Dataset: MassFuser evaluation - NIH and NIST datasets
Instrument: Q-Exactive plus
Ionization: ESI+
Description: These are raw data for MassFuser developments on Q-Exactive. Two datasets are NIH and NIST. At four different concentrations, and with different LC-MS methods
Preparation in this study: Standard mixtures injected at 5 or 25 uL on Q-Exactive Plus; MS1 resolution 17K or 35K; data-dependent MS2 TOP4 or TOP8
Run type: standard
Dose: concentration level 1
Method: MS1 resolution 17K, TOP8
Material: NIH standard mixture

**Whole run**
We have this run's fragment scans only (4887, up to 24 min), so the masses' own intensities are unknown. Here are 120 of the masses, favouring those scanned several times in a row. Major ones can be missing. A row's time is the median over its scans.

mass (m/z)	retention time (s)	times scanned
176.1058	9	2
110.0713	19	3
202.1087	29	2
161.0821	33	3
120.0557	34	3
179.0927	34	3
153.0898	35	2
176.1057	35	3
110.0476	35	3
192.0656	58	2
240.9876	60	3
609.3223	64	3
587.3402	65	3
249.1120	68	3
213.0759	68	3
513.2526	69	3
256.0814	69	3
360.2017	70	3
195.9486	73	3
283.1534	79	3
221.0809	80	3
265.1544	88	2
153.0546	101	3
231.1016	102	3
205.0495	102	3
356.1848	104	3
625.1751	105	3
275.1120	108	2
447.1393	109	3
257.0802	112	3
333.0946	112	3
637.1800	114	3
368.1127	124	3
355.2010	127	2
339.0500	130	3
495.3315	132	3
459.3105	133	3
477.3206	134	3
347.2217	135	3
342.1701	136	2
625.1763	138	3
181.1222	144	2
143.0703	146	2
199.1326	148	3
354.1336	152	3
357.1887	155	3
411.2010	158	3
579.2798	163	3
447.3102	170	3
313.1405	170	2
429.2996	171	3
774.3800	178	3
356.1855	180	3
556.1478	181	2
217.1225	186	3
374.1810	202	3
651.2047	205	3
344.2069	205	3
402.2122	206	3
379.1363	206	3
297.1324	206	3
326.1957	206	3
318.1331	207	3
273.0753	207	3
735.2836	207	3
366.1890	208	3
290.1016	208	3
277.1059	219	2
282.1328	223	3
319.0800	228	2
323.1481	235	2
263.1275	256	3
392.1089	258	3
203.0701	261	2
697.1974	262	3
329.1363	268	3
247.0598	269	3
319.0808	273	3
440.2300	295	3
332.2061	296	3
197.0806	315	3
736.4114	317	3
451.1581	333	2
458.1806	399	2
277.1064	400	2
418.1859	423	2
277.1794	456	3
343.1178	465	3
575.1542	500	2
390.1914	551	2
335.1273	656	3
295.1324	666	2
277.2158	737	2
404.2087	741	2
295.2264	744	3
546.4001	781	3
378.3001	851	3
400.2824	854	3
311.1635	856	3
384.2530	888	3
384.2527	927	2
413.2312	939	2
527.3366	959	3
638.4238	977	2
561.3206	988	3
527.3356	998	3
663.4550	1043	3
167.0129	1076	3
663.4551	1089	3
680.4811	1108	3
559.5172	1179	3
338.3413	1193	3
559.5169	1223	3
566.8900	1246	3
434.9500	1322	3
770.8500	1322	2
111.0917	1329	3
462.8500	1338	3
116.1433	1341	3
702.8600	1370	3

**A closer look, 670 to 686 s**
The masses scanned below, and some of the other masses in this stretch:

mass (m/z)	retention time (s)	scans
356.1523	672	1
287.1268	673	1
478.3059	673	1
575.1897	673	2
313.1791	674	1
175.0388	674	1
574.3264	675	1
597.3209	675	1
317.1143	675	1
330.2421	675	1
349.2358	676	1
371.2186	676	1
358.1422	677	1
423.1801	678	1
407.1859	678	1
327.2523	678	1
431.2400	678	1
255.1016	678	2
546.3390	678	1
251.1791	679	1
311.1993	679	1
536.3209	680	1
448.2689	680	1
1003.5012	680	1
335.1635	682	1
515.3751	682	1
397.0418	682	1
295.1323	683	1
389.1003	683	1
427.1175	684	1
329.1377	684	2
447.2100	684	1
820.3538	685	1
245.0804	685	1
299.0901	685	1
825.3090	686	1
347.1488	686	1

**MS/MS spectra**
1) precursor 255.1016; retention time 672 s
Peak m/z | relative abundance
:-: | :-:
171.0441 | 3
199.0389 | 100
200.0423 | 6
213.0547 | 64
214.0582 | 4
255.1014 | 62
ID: Likely 3-(alpha,alpha-dimethylallyl)psoralen, C=CC(C)(C)c1cc2cc3ccoc3cc2oc1=O or a close isomer (C16H14O3, [M+H]+). Confidence 0.77.
Assigned peaks:
199.0389 C12H7O3+ (loss of C4H8)
213.0547 C13H9O3+ (loss of C3H6)
255.1014 C16H15O3+ precursor
Structure candidates for C16H14O3 [M+H]+, most likely first:
3-(alpha,alpha-dimethylallyl)psoralen, C=CC(C)(C)c1cc2cc3ccoc3cc2oc1=O: 49%
other: 51%

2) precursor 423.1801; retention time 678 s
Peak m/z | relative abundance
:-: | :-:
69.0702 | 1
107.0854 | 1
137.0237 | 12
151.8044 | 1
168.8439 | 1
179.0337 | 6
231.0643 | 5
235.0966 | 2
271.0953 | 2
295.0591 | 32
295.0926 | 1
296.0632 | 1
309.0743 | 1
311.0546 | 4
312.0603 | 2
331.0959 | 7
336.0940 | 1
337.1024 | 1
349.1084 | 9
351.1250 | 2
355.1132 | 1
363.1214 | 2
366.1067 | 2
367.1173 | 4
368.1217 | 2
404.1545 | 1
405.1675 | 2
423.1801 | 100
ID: C25H27O6+; most likely C25H26O6 as [M+H]+. No structure assigned. Confidence 0.77.
Assigned peaks:
137.0237 C7H5O3+
179.0337 C9H7O4+
231.0643 C13H11O4+ (loss of C12H16O2)
235.0966 C13H15O4+ (loss of C12H12O2)
271.0953 C16H15O4+ (loss of C9H12O2)
295.0591 C17H11O5+ (loss of C8H16O)
311.0546 C17H11O6+ (loss of C8H16)
349.1084 C21H17O5+ (loss of C4H10O)
363.1214 C22H19O5+ (loss of C3H8O)
367.1173 C21H19O6+ (loss of C4H8)
405.1675 C25H25O5+ (loss of H2O)
423.1801 C25H27O6+ precursor
Structure candidates for C25H26O6 [M+H]+, most likely first:
C=C(C)CCc1c(O)c(CC(O)=C(C)C)c2occ(-c3ccc(O)cc3)c(=O)c2c1O: 5%
C=C(C)C(O)Cc1c(O)c(CC=C(C)C)c2occ(-c3ccc(O)cc3)c(=O)c2c1O: 4%
C=C(C)C(O)Cc1c(O)c(CC=C(C)C)c(O)c2c(=O)c(-c3ccc(O)cc3)coc12: 3%
other: 88%

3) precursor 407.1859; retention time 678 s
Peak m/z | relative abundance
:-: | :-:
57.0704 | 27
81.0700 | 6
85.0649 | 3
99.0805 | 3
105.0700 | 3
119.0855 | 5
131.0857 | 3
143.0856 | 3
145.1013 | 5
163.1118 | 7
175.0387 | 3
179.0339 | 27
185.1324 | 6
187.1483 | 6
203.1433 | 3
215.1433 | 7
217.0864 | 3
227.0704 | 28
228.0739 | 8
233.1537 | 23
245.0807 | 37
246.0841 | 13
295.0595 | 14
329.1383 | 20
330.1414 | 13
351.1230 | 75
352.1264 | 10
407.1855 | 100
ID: C25H27O5+; most likely C25H26O5 as [M+H]+. No structure assigned. Confidence 0.90.
Assigned peaks:
57.0704 C4H9+
81.0700 C6H9+
85.0649 C5H9O+
99.0805 C6H11O+
119.0855 C9H11+
131.0857 C10H11+
143.0856 C11H11+
145.1013 C11H13+
163.1118 C11H15O+
179.0339 C9H7O4+
185.1324 C14H17+
187.1483 C14H19+
203.1433 C14H19O+
215.1433 C15H19O+ (loss of C10H8O4)
217.0864 C13H13O3+ (loss of C12H14O2)
227.0704 C14H11O3+ (loss of C11H16O2)
233.1537 C15H21O2+ (loss of C10H6O3)
245.0807 C14H13O4+ (loss of C11H14O)
295.0595 C17H11O5+ (loss of C8H16)
329.1383 C19H21O5+ (loss of C6H6)
351.1230 C21H19O5+ (loss of C4H8)
407.1855 C25H27O5+ precursor

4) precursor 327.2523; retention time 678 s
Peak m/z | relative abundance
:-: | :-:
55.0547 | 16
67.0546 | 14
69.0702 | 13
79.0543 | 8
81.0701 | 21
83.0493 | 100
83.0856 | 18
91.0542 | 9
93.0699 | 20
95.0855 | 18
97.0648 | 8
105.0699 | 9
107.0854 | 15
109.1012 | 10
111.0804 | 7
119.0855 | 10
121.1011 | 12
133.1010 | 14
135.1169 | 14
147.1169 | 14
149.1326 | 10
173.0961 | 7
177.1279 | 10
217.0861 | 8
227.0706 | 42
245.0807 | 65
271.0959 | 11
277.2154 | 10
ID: C19H35O4+; most likely C19H34O4 as [M+H]+. No structure assigned. Confidence 0.91.
Assigned peaks:
55.0547 C4H7+
67.0546 C5H7+
69.0702 C5H9+
79.0543 C6H7+
81.0701 C6H9+
83.0493 C5H7O+
83.0856 C6H11+
91.0542 C7H7+
93.0699 C7H9+
95.0855 C7H11+
97.0648 C6H9O+
105.0699 C8H9+
107.0854 C8H11+
109.1012 C8H13+
111.0804 C7H11O+
119.0855 C9H11+
121.1011 C9H13+
133.1010 C10H13+
135.1169 C10H15+ (loss of C9H20O4)
147.1169 C11H15+
149.1326 C11H17+ (loss of C8H18O4)
173.0961 C12H13O+
177.1279 C12H17O+
277.2154 C18H29O2+

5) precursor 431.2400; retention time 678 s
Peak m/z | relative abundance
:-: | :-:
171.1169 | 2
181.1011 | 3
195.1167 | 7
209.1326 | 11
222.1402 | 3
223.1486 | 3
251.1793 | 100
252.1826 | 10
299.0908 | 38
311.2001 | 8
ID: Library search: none. No formula scored well.

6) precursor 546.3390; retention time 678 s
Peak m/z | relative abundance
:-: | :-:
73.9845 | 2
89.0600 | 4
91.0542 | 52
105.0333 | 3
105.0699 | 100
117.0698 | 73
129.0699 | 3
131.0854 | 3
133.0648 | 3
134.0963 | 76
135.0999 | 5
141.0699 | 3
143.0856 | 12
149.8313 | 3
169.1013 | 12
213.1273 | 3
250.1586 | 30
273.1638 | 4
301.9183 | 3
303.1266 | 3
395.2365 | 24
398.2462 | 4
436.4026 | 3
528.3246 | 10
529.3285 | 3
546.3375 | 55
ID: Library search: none. Tentative formulas, best first: C38H44NO2+ 0.19. By mass alone: 169.1013 C13H13+, 143.0856 C11H11+, 134.0963 C9H12N+, 117.0698 C9H9+, 105.0699 C8H9+, 91.0542 C7H7+. Often a marker: 91.0542 (benzyl or tropylium); isomers are possible.

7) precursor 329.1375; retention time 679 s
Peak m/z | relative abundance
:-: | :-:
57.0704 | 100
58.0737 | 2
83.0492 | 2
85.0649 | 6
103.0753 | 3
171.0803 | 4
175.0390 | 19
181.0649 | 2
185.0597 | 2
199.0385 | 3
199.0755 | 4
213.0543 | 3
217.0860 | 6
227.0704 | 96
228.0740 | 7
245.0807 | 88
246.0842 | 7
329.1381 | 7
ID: Ion formula C19H21O5+; adduct and structure open. Confidence 0.99. Class: Coumarins and derivatives.
Assigned peaks:
57.0704 C4H9+
85.0649 C5H9O+
175.0390 C10H7O3+ (loss of C9H14O2)
199.0755 C13H11O2+ (loss of C6H10O3)
217.0860 C13H13O3+ (loss of C6H8O2)
227.0704 C14H11O3+ (loss of C5H10O2)
245.0807 C14H13O4+ (loss of C5H8O)
329.1381 C19H21O5+ precursor

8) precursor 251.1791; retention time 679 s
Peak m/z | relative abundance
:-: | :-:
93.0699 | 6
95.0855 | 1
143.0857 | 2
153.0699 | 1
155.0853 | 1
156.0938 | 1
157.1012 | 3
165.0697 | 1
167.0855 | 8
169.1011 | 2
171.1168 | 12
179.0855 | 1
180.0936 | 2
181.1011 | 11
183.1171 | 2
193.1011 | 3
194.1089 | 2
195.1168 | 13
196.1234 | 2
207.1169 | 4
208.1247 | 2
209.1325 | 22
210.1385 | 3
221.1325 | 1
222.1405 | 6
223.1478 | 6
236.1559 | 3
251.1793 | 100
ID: Ion formula C19H23+; adduct and structure open. Confidence 0.92.
Assigned peaks:
93.0699 C7H9+ (loss of C12H14)
95.0855 C7H11+ (loss of C12H12)
143.0857 C11H11+ (loss of C8H12)
153.0699 C12H9+ (loss of C7H14)
155.0853 C12H11+ (loss of C7H12)
157.1012 C12H13+ (loss of C7H10)
165.0697 C13H9+ (loss of C6H14)
167.0855 C13H11+ (loss of C6H12)
169.1011 C13H13+ (loss of C6H10)
171.1168 C13H15+ (loss of C6H8)
179.0855 C14H11+ (loss of C5H12)
180.0936 C14H12+•
181.1011 C14H13+ (loss of C5H10)
183.1171 C14H15+ (loss of C5H8)
193.1011 C15H13+ (loss of C4H10)
194.1089 C15H14+•
195.1168 C15H15+ (loss of C4H8)
207.1169 C16H15+ (loss of C3H8)
209.1325 C16H17+ (loss of C3H6)
221.1325 C17H17+ (loss of C2H6)
222.1405 C17H18+•
223.1478 C17H19+ (loss of C2H4)
236.1559 C18H20+•
251.1793 C19H23+ precursor

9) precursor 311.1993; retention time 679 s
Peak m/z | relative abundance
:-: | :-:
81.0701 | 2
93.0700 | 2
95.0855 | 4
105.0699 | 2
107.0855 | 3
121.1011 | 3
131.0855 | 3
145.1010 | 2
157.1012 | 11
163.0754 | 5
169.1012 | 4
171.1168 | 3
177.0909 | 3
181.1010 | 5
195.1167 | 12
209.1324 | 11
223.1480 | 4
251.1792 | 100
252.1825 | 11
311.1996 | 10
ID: Ion formula C21H27O2+; adduct and structure open. Confidence 1.00. Class: Prenol lipids.
Assigned peaks:
157.1012 C12H13+ (loss of C9H14O2)
163.0754 C10H11O2+ (loss of C11H16)
181.1010 C14H13+ (loss of C7H14O2)
195.1167 C15H15+ (loss of C6H12O2)
209.1324 C16H17+ (loss of C5H10O2)
251.1792 C19H23+ (loss of C2H4O2)
311.1996 C21H27O2+ precursor

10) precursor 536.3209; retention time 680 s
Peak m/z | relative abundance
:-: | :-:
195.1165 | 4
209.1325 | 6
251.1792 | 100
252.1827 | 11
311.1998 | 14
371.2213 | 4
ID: C29H46NO8+; most likely C29H42O8 as [M+NH4]+. No structure assigned. Confidence 0.98.
Assigned peaks:
209.1325 C16H17+
251.1792 C19H23+
311.1998 C21H27O2+

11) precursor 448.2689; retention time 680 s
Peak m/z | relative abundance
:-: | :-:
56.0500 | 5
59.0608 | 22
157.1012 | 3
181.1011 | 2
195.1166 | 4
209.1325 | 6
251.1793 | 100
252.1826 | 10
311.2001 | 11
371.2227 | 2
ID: Ion formula probably C25H38NO6+. Confidence 0.85.
Assigned peaks:
209.1325 C16H17+
251.1793 C19H23+ (loss of C6H15NO6)
311.2001 C21H27O2+ (loss of C4H11NO4)

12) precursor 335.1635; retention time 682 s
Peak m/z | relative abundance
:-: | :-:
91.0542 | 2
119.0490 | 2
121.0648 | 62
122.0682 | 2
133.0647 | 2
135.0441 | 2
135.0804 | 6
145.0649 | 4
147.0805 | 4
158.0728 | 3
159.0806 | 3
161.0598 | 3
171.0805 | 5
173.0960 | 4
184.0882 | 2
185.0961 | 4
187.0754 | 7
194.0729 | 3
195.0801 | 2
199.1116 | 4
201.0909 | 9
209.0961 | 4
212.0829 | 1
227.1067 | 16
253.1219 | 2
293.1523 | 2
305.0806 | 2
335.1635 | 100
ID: C22H23O3+; most likely C22H22O3 as [M+H]+. No structure assigned. Confidence 0.97.
Assigned peaks:
121.0648 C8H9O+
135.0804 C9H11O+
145.0649 C10H9O+ (loss of C12H14O2)
147.0805 C10H11O+ (loss of C12H12O2)
159.0806 C11H11O+ (loss of C11H12O2)
161.0598 C10H9O2+ (loss of C12H14O)
171.0805 C12H11O+ (loss of C10H12O2)
173.0960 C12H13O+ (loss of C10H10O2)
185.0961 C13H13O+ (loss of C9H10O2)
187.0754 C12H11O2+ (loss of C10H12O)
199.1116 C14H15O+ (loss of C8H8O2)
201.0909 C13H13O2+ (loss of C9H10O)
209.0961 C15H13O+ (loss of C7H10O2)
227.1067 C15H15O2+ (loss of C7H8O)
335.1635 C22H23O3+ precursor
Structure candidates for C22H22O3 [M+H]+, most likely first:
COc1ccc(C=CC2=CC(=O)CC(c3ccc(OC)cc3)C2)cc1 (in silico): 13%
2,3-bis[(4-methoxyphenyl)methylidene]cyclohexan-1-one, COc1ccc(C=C2CCCC(=O)C2=Cc2ccc(OC)cc2)cc1: 13%
2,6-bis[(4-methoxyphenyl)methylidene]cyclohexan-1-one, COc1ccc(C=C2CCCC(=Cc3ccc(OC)cc3)C2=O)cc1: 8%
other: 66%

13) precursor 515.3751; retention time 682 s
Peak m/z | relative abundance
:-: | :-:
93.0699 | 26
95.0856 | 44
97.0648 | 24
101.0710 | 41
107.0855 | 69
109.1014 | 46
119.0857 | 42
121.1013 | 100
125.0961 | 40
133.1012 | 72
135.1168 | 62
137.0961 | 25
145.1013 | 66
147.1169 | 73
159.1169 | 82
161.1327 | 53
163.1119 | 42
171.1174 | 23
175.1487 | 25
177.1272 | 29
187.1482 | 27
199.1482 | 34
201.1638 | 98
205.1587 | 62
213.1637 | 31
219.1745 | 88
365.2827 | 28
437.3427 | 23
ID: C32H51O5+; most likely C32H50O5 as [M+H]+. No structure assigned. Confidence 0.82. Class: Prenol lipids.
Assigned peaks:
93.0699 C7H9+
95.0856 C7H11+
97.0648 C6H9O+
107.0855 C8H11+
109.1014 C8H13+
119.0857 C9H11+
121.1013 C9H13+
125.0961 C8H13O+
133.1012 C10H13+
135.1168 C10H15+
137.0961 C9H13O+
145.1013 C11H13+
147.1169 C11H15+
159.1169 C12H15+
161.1327 C12H17+
163.1119 C11H15O+
171.1174 C13H15+
175.1487 C13H19+
177.1272 C12H17O+
187.1482 C14H19+
199.1482 C15H19+
201.1638 C15H21+
205.1587 C14H21O+
213.1637 C16H21+
219.1745 C15H23O+
365.2827 C26H37O+ (loss of C6H14O4)
437.3427 C30H45O2+ (loss of C2H6O3)
Structure candidates, most likely first:
Alisol B 23-acetate, CC(=O)OC(CC(C)C1=C2CC(O)C3C4(C)CCC(=O)C(C)(C)C4CCC3(C)C2(C)CC1)C1OC1(C)C as [M+H]+: 6%
alisol A 24-acetate, CC(=O)OC(C(O)CC(C)C1=C2CC(O)C3C4(C)CCC(=O)C(C)(C)C4CCC3(C)C2(C)CC1)C(C)(C)O as [M+H-H2O]+: 6%
other: 88%

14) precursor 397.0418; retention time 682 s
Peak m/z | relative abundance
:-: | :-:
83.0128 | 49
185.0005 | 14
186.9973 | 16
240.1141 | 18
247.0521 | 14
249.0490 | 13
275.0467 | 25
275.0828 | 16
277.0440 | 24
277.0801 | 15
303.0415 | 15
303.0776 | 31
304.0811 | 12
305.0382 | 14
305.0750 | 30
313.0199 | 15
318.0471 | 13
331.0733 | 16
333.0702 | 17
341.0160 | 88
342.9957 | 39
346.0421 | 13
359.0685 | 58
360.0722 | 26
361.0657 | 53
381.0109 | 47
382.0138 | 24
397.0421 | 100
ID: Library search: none. No formula scored well. Mass differences fit HCl to 361.0657. By mass alone: 83.0128 C4H3O2+.

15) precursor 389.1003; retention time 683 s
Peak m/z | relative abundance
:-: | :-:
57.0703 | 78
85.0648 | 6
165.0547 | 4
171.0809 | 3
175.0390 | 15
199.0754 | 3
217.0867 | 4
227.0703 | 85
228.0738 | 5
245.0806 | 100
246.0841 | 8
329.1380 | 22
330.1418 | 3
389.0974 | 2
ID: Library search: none. Tentative formulas, best first: C15H21N2O8S+ 0.25; C23H17O6+ 0.11. By mass alone: 57.0703 C4H9+.

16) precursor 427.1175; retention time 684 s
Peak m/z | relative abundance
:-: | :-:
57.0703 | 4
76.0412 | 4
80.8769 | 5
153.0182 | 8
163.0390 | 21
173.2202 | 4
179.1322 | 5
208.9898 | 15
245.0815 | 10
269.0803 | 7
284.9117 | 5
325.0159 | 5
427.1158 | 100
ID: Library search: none. No formula scored well. By mass alone: 57.0703 C4H9+.

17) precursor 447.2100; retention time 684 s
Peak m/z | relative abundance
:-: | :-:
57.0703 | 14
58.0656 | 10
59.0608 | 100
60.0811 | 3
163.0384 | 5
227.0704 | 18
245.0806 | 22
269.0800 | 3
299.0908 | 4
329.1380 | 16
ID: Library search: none. Tentative formulas, best first: C23H31N2O7+ 0.09. By mass alone: 59.0608 C2H7N2+, 58.0656 C3H8N+, 57.0703 C4H9+.

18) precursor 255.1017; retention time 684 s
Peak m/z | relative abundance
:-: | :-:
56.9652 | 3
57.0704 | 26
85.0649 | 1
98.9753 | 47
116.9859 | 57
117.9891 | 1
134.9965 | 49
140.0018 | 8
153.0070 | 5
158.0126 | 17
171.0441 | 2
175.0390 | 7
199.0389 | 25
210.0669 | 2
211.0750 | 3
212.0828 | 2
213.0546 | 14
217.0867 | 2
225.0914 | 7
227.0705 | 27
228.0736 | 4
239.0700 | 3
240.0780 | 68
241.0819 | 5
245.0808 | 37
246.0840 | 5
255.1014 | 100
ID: Tentatively 3-(alpha,alpha-dimethylallyl)psoralen, C=CC(C)(C)c1cc2cc3ccoc3cc2oc1=O or a related isomer (C16H14O3, [M+H]+).

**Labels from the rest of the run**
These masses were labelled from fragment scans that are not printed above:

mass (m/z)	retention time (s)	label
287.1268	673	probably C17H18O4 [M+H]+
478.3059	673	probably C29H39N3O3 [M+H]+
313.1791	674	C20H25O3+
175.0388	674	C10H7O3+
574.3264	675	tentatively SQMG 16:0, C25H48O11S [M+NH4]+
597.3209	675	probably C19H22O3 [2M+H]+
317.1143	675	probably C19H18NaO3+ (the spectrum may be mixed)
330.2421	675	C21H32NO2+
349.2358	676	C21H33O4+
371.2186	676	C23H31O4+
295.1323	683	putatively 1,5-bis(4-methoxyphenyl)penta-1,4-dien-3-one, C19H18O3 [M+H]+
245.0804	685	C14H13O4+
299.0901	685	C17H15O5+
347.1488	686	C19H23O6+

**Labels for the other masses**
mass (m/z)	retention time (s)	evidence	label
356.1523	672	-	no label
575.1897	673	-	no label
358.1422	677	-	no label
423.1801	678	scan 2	probably C25H26O6 [M+H]+
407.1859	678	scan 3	probably C25H26O5 [M+H]+
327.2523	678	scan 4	probably C19H34O4 [M+H]+
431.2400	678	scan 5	no label
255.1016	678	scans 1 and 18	likely 3-(alpha,alpha-dimethylallyl)psoralen or an isomer, C16H14O3 [M+H]+
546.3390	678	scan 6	no label
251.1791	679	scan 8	C19H23+
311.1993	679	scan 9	C21H27O2+
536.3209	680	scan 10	probably C29H42O8 [M+NH4]+
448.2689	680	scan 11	tentatively C25H38NO6+
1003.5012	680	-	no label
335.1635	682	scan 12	probably C22H22O3 [M+H]+
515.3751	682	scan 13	probably C32H50O5 [M+H]+
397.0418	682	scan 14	no label
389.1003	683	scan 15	no label
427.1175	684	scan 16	no label
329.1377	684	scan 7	C19H21O5+
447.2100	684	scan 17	no label
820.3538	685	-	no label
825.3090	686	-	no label